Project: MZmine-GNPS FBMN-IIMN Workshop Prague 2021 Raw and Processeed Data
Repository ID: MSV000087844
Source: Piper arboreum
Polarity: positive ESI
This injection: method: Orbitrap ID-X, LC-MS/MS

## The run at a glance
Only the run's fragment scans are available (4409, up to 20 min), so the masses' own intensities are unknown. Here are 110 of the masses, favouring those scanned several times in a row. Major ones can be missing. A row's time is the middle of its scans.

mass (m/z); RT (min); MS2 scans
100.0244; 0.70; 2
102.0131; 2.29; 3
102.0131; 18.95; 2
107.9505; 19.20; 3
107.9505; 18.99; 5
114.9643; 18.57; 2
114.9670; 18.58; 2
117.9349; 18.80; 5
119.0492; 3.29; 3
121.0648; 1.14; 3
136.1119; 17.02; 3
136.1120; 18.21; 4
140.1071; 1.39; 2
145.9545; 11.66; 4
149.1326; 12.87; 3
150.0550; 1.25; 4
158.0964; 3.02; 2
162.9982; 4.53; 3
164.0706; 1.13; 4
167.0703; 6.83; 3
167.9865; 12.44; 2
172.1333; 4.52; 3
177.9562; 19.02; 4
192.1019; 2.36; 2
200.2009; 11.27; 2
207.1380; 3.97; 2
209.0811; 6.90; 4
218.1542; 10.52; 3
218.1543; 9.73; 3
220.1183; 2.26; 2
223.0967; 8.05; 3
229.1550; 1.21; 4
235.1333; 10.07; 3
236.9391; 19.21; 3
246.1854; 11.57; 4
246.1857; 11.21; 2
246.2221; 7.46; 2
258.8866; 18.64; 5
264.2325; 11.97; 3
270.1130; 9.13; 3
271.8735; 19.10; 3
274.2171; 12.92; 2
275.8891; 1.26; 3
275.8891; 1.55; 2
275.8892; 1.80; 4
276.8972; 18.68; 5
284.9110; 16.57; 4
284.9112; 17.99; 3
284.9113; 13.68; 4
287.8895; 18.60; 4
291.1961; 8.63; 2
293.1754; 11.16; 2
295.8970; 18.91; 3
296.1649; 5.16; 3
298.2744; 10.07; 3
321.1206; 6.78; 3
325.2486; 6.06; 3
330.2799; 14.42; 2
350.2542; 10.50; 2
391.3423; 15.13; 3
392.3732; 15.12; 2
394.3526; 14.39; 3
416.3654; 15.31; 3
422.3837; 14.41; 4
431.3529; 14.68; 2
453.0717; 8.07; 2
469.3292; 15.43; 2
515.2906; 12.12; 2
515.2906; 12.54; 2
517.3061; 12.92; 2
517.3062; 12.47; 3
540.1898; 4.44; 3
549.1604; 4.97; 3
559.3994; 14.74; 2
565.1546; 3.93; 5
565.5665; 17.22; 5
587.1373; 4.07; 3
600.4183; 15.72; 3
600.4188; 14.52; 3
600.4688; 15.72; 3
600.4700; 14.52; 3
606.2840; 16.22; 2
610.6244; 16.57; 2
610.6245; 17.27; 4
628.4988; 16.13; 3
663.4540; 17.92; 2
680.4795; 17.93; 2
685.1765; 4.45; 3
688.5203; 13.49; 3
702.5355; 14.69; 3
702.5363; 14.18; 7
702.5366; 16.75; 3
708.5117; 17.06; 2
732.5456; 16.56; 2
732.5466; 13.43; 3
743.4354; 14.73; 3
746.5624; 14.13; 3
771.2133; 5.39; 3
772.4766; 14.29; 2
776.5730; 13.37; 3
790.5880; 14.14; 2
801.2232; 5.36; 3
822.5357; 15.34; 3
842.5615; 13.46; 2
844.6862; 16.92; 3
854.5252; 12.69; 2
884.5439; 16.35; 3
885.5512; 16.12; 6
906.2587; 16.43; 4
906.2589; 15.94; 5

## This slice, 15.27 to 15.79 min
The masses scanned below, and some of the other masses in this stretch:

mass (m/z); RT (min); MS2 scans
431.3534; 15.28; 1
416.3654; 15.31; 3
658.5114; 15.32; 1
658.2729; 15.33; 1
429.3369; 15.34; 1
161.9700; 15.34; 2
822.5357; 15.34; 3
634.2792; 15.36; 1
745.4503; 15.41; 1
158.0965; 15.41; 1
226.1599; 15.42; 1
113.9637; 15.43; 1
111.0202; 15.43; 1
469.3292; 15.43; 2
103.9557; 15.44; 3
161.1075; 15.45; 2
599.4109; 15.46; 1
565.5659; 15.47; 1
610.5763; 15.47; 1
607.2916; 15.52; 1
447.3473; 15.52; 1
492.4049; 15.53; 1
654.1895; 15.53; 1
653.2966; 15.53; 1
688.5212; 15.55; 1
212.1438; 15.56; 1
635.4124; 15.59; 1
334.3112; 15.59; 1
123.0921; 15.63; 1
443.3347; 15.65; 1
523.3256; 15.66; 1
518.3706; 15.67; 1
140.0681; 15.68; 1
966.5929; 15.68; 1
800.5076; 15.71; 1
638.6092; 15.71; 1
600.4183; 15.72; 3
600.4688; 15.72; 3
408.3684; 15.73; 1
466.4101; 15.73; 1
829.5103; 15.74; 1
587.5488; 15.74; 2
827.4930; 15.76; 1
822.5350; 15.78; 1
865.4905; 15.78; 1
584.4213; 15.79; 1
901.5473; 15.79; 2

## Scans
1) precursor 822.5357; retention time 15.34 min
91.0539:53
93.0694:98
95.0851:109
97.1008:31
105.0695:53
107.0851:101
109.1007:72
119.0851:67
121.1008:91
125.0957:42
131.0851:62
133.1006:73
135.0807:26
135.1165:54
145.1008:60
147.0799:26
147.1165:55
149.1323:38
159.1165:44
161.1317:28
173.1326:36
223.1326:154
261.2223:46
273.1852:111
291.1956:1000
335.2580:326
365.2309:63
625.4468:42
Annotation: C45H76NO12+; most likely C45H72O12 as [M+NH4]+. No structure assigned.
Peaks: 365.2309 C21H33O5+; 335.2580 C21H35O3+; 291.1956 C18H27O3+; 273.1852 C18H25O2+; 223.1326 C13H19O3+; 159.1165 C12H15+; 147.1165 C11H15+; 145.1008 C11H13+; 135.1165 C10H15+; 133.1006 C10H13+; 131.0851 C10H11+; 125.0957 C8H13O+; 121.1008 C9H13+; 119.0851 C9H11+; 109.1007 C8H13+; 107.0851 C8H11+; 105.0695 C8H9+; 95.0851 C7H11+; 93.0694 C7H9+; 91.0539 C7H7+

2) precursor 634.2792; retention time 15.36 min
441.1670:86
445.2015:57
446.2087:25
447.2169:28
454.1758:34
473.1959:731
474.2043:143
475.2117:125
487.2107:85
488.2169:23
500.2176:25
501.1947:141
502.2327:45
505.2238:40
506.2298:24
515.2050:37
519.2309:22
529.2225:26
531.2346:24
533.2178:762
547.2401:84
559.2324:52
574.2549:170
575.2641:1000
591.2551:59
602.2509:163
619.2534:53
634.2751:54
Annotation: Precursor loses CH4O to 602.2509, C2H4O2 to 574.2549.

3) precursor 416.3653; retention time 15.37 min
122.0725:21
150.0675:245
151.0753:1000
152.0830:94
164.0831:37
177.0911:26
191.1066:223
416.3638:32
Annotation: Fragments with one fitting formula: 151.0753 C9H11O2+. Formula candidates: C24H51NO2P+, score 0.17.

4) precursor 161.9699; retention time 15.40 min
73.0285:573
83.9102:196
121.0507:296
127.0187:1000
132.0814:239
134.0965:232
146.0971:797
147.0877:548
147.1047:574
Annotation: Unassigned.

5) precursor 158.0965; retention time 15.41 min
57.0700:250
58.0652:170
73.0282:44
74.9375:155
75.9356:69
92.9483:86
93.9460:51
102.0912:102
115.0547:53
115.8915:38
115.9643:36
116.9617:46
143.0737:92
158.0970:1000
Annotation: Ion formula probably C11H12N+. May be an in-source fragment.

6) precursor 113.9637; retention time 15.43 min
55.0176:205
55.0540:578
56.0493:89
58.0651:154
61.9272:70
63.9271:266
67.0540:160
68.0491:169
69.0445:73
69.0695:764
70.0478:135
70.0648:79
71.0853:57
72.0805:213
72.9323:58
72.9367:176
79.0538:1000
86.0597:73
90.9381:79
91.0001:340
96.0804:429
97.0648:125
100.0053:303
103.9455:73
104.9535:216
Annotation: Not annotated.

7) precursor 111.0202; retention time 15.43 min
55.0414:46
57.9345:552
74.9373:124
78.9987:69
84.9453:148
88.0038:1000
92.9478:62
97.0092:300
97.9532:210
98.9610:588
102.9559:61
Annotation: Reads as inorganic or metal-containing ion.

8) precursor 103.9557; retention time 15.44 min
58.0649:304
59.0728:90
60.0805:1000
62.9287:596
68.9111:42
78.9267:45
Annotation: Unassigned.

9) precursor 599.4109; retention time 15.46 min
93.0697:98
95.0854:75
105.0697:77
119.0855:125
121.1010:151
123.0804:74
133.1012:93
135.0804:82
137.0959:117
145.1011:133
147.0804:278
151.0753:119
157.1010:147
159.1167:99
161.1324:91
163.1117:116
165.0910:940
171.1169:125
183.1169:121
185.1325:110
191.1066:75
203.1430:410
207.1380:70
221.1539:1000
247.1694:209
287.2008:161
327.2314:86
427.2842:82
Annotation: Ion formula probably C40H55O4+.
Peaks: 427.2842 C27H39O4+ (loss of C13H16); 327.2314 C22H31O2+; 287.2008 C19H27O2+; 247.1694 C16H23O2+; 221.1539 C14H21O2+; 207.1380 C13H19O2+; 203.1430 C14H19O+; 191.1066 C12H15O2+; 185.1325 C14H17+; 183.1169 C14H15+; 171.1169 C13H15+; 165.0910 C10H13O2+; 163.1117 C11H15O+; 161.1324 C12H17+; 159.1167 C12H15+; 157.1010 C12H13+; 151.0753 C9H11O2+; 147.0804 C10H11O+; 145.1011 C11H13+; 137.0959 C9H13O+; 135.0804 C9H11O+; 133.1012 C10H13+; 123.0804 C8H11O+; 121.1010 C9H13+; 119.0855 C9H11+; 105.0697 C8H9+; 95.0854 C7H11+; 93.0697 C7H9+

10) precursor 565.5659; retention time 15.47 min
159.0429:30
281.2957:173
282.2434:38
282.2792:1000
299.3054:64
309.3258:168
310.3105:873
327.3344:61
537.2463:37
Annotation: [M+H]+ of C36H72N2O2; probably N-[2-(hexadecanoylamino)ethyl]octadecanamide, CCCCCCCCCCCCCCCCCC(=O)NCCNC(=O)CCCCCCCCCCCCCCC or a near isomer.
Peaks: 327.3344 C20H43N2O+; 310.3105 C20H40NO+; 309.3258 C20H41N2+; 299.3054 C18H39N2O+; 282.2792 C18H36NO+

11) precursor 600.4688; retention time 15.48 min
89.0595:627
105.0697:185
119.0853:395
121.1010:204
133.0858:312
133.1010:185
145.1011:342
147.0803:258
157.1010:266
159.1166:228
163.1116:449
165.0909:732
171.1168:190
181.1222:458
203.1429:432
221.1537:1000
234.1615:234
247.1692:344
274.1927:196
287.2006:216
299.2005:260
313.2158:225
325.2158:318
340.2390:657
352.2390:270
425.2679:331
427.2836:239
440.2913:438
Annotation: [M+NH4]+ of C30H62O10; probably Polidocanol, CCCCCCCCCCCCOCCOCCOCCOCCOCCOCCOCCOCCOCCO or a near isomer.
Peaks: 325.2158 C22H29O2+; 313.2158 C21H29O2+; 299.2005 C20H27O2+; 287.2006 C19H27O2+; 274.1927 C18H26O2+•; 247.1692 C16H23O2+; 234.1615 C15H22O2+•; 221.1537 C14H21O2+; 203.1429 C14H19O+; 181.1222 C11H17O2+; 171.1168 C13H15+; 165.0909 C10H13O2+; 163.1116 C11H15O+; 159.1166 C12H15+; 157.1010 C12H13+; 147.0803 C10H11O+; 145.1011 C11H13+; 133.1010 C10H13+; 133.0858 C6H13O3+; 121.1010 C9H13+; 119.0853 C9H11+; 105.0697 C8H9+; 89.0595 C4H9O2+
Possible structures for C30H62O10 [M+NH4]+ (probability): Polidocanol, CCCCCCCCCCCCOCCOCCOCCOCCOCCOCCOCCOCCOCCO (38%); other (62%)

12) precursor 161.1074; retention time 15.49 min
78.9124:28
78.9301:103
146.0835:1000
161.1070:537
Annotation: C10H13N2+; most likely C10H12N2 as [M+H]+. No structure assigned.
Peaks: 161.1070 C10H13N2+ (precursor); 146.0835 C9H10N2+•
Possible structures for C10H12N2 [M+H]+ (probability): N,6-dimethyl-1H-indol-2-amine, CNc1cc2ccc(C)cc2[nH]1 (7%); 3,4-dimethyl-1H-indol-7-amine, Cc1ccc(N)c2[nH]cc(C)c12 (3%); other (90%)

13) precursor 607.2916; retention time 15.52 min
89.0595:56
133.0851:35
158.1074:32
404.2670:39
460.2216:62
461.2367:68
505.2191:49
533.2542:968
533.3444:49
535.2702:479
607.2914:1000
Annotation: Ion formula probably C36H39N4O5+.
Peaks: 607.2914 C36H39N4O5+ (precursor); 460.2216 C27H30N3O4+ (loss of C9H9NO); 404.2670 C26H34N3O+
Possible structures for C36H38N4O5 [M+H]+ (probability): C=Cc1c(C)c2cc3[nH]c(c(C)c3C=C)c(=O)c3nc(cc4[nH]c(cc1[nH]2)c(C)c4CCC(=O)OC)C(CCC(=O)OC)=C3C (25%); other (75%)

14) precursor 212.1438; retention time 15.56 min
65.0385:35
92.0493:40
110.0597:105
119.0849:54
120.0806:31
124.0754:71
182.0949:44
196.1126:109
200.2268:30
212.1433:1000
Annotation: Ion formula probably C15H18N+.

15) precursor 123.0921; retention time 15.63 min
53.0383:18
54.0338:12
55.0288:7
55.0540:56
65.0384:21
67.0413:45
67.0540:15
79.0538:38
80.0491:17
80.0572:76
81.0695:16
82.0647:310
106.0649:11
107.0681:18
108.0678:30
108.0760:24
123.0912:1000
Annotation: Level 3: C7H10N2 | [M+H]+ | 2,3,5-Trimethylpyrazine or isomer | Cc1cnc(C)c(C)n1.
Peaks: 123.0912 C7H11N2+ (precursor); 82.0647 C5H8N+ (loss of C2H3N); 80.0491 C5H6N+ (loss of C2H5N); 55.0540 C4H7+ (loss of C3H4N2); 54.0338 C3H4N+ (loss of C4H7N); 53.0383 C4H5+ (loss of C3H6N2)

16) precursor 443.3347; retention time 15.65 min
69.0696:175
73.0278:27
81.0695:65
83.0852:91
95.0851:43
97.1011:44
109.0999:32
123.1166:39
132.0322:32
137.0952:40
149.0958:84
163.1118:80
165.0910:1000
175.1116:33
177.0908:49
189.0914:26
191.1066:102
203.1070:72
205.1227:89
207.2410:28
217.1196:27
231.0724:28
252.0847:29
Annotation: Fragments with one fitting formula: 165.0910 C10H13O2+, 163.1118 C11H15O+, 149.0958 C10H13O+, 83.0852 C6H11+, 81.0695 C6H9+, 69.0696 C5H9+.

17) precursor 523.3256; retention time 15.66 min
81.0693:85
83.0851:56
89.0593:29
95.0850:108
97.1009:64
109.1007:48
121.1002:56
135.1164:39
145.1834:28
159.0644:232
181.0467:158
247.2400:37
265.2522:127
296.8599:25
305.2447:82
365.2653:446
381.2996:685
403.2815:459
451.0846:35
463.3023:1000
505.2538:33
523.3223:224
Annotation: C27H48NaO8+; most likely C27H48O8 as [M+Na]+. No structure assigned.
Peaks: 523.3223 C27H48NaO8+ (precursor); 463.3023 C25H44NaO6+ (loss of C2H4O2); 381.2996 C23H41O4+ (loss of C4H7NaO4); 365.2653 C20H38NaO4+ (loss of C7H10O4); 305.2447 C18H34NaO2+; 265.2522 C18H33O+; 181.0467 C7H10NaO4+; 159.0644 C7H11O4+; 121.1002 C9H13+; 109.1007 C8H13+; 97.1009 C7H13+; 95.0850 C7H11+; 83.0851 C6H11+; 81.0693 C6H9+

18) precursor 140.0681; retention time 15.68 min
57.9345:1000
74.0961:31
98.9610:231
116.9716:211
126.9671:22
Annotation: Reads as inorganic or metal-containing ion.

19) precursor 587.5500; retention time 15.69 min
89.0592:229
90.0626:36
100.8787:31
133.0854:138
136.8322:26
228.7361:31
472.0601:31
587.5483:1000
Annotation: Ion formula probably C36H72N2NaO2+. This ion alone may not settle the call.

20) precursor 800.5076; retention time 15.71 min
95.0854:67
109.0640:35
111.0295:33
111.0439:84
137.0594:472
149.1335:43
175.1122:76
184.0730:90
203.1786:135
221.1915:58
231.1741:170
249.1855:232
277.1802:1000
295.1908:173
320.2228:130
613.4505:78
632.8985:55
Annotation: Fragments with one fitting formula: 111.0439 C6H7O2+, 95.0854 C7H11+.

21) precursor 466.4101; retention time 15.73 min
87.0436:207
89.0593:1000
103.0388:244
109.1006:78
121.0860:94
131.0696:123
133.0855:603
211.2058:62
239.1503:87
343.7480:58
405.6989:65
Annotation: Fragments with one fitting formula: 133.0855 C6H13O3+, 131.0696 C6H11O3+, 121.0860 C5H13O3+, 109.1006 C8H13+, 103.0388 C4H7O3+, 89.0593 C4H9O2+, 87.0436 C4H7O2+. Often a marker: 133.0855 (polyethylene glycol unit), 89.0593 (polyethylene glycol unit); isomers are possible.

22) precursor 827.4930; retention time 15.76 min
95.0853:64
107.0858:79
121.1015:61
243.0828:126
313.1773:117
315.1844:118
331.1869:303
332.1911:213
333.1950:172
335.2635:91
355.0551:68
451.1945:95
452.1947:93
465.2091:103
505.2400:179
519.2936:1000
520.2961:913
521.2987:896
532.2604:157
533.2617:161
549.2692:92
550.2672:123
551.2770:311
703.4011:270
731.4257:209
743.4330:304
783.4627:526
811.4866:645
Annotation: Fragments with one fitting formula: 121.1015 C9H13+, 107.0858 C8H11+, 95.0853 C7H11+.

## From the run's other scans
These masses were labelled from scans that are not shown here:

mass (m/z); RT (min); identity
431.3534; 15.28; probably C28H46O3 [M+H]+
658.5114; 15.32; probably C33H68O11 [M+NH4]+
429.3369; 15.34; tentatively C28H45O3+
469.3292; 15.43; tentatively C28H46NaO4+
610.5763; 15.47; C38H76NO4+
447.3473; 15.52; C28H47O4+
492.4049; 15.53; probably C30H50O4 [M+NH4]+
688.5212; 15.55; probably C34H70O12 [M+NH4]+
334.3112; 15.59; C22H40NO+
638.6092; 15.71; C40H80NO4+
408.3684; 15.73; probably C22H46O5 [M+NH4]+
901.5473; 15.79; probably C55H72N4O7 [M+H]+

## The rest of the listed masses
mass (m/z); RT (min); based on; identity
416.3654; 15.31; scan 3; unknown
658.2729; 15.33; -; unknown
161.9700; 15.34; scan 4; unknown
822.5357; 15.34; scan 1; probably C45H72O12 [M+NH4]+
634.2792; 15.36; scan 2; unknown
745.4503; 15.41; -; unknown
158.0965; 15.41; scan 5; tentatively C11H12N+
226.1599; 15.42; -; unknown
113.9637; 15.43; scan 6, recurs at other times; unknown (perhaps background, or a peak's tail)
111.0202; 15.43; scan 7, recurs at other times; probably an inorganic or metal-containing ion (perhaps background, or a peak's tail)
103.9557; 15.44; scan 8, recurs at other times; unknown (perhaps background, or a peak's tail)
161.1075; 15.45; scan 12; probably C10H12N2 [M+H]+
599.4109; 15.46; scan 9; tentatively C40H55O4+
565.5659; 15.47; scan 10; likely N-[2-(hexadecanoylamino)ethyl]octadecanamide or an isomer, C36H72N2O2 [M+H]+, usually a lab contaminant
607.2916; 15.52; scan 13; tentatively C36H39N4O5+
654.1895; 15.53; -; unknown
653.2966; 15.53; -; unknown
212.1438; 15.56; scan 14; tentatively C15H18N+
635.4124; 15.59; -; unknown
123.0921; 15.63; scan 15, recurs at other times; tentatively 2,3,5-Trimethylpyrazine or an isomer, C7H10N2 [M+H]+ (perhaps background, or a peak's tail)
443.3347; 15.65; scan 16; unknown
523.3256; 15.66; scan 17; probably C27H48O8 [M+Na]+
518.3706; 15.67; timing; probably [M+NH4]+ of the molecule that gives 523.3256 (C27H48O8)
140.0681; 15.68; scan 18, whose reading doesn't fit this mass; unknown
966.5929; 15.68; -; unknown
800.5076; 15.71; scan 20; unknown
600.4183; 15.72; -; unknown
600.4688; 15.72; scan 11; likely Polidocanol or an isomer, C30H62O10 [M+NH4]+, usually a lab contaminant
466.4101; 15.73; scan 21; unknown
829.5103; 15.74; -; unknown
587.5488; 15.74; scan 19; tentatively C36H72N2NaO2+
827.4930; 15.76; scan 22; unknown
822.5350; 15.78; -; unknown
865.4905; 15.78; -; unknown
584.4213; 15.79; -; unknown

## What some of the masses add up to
- At 15.66 min, 2 masses probably come from one molecule, C27H48O8: 523.3256 [M+Na]+ and 518.3706 [M+NH4]+.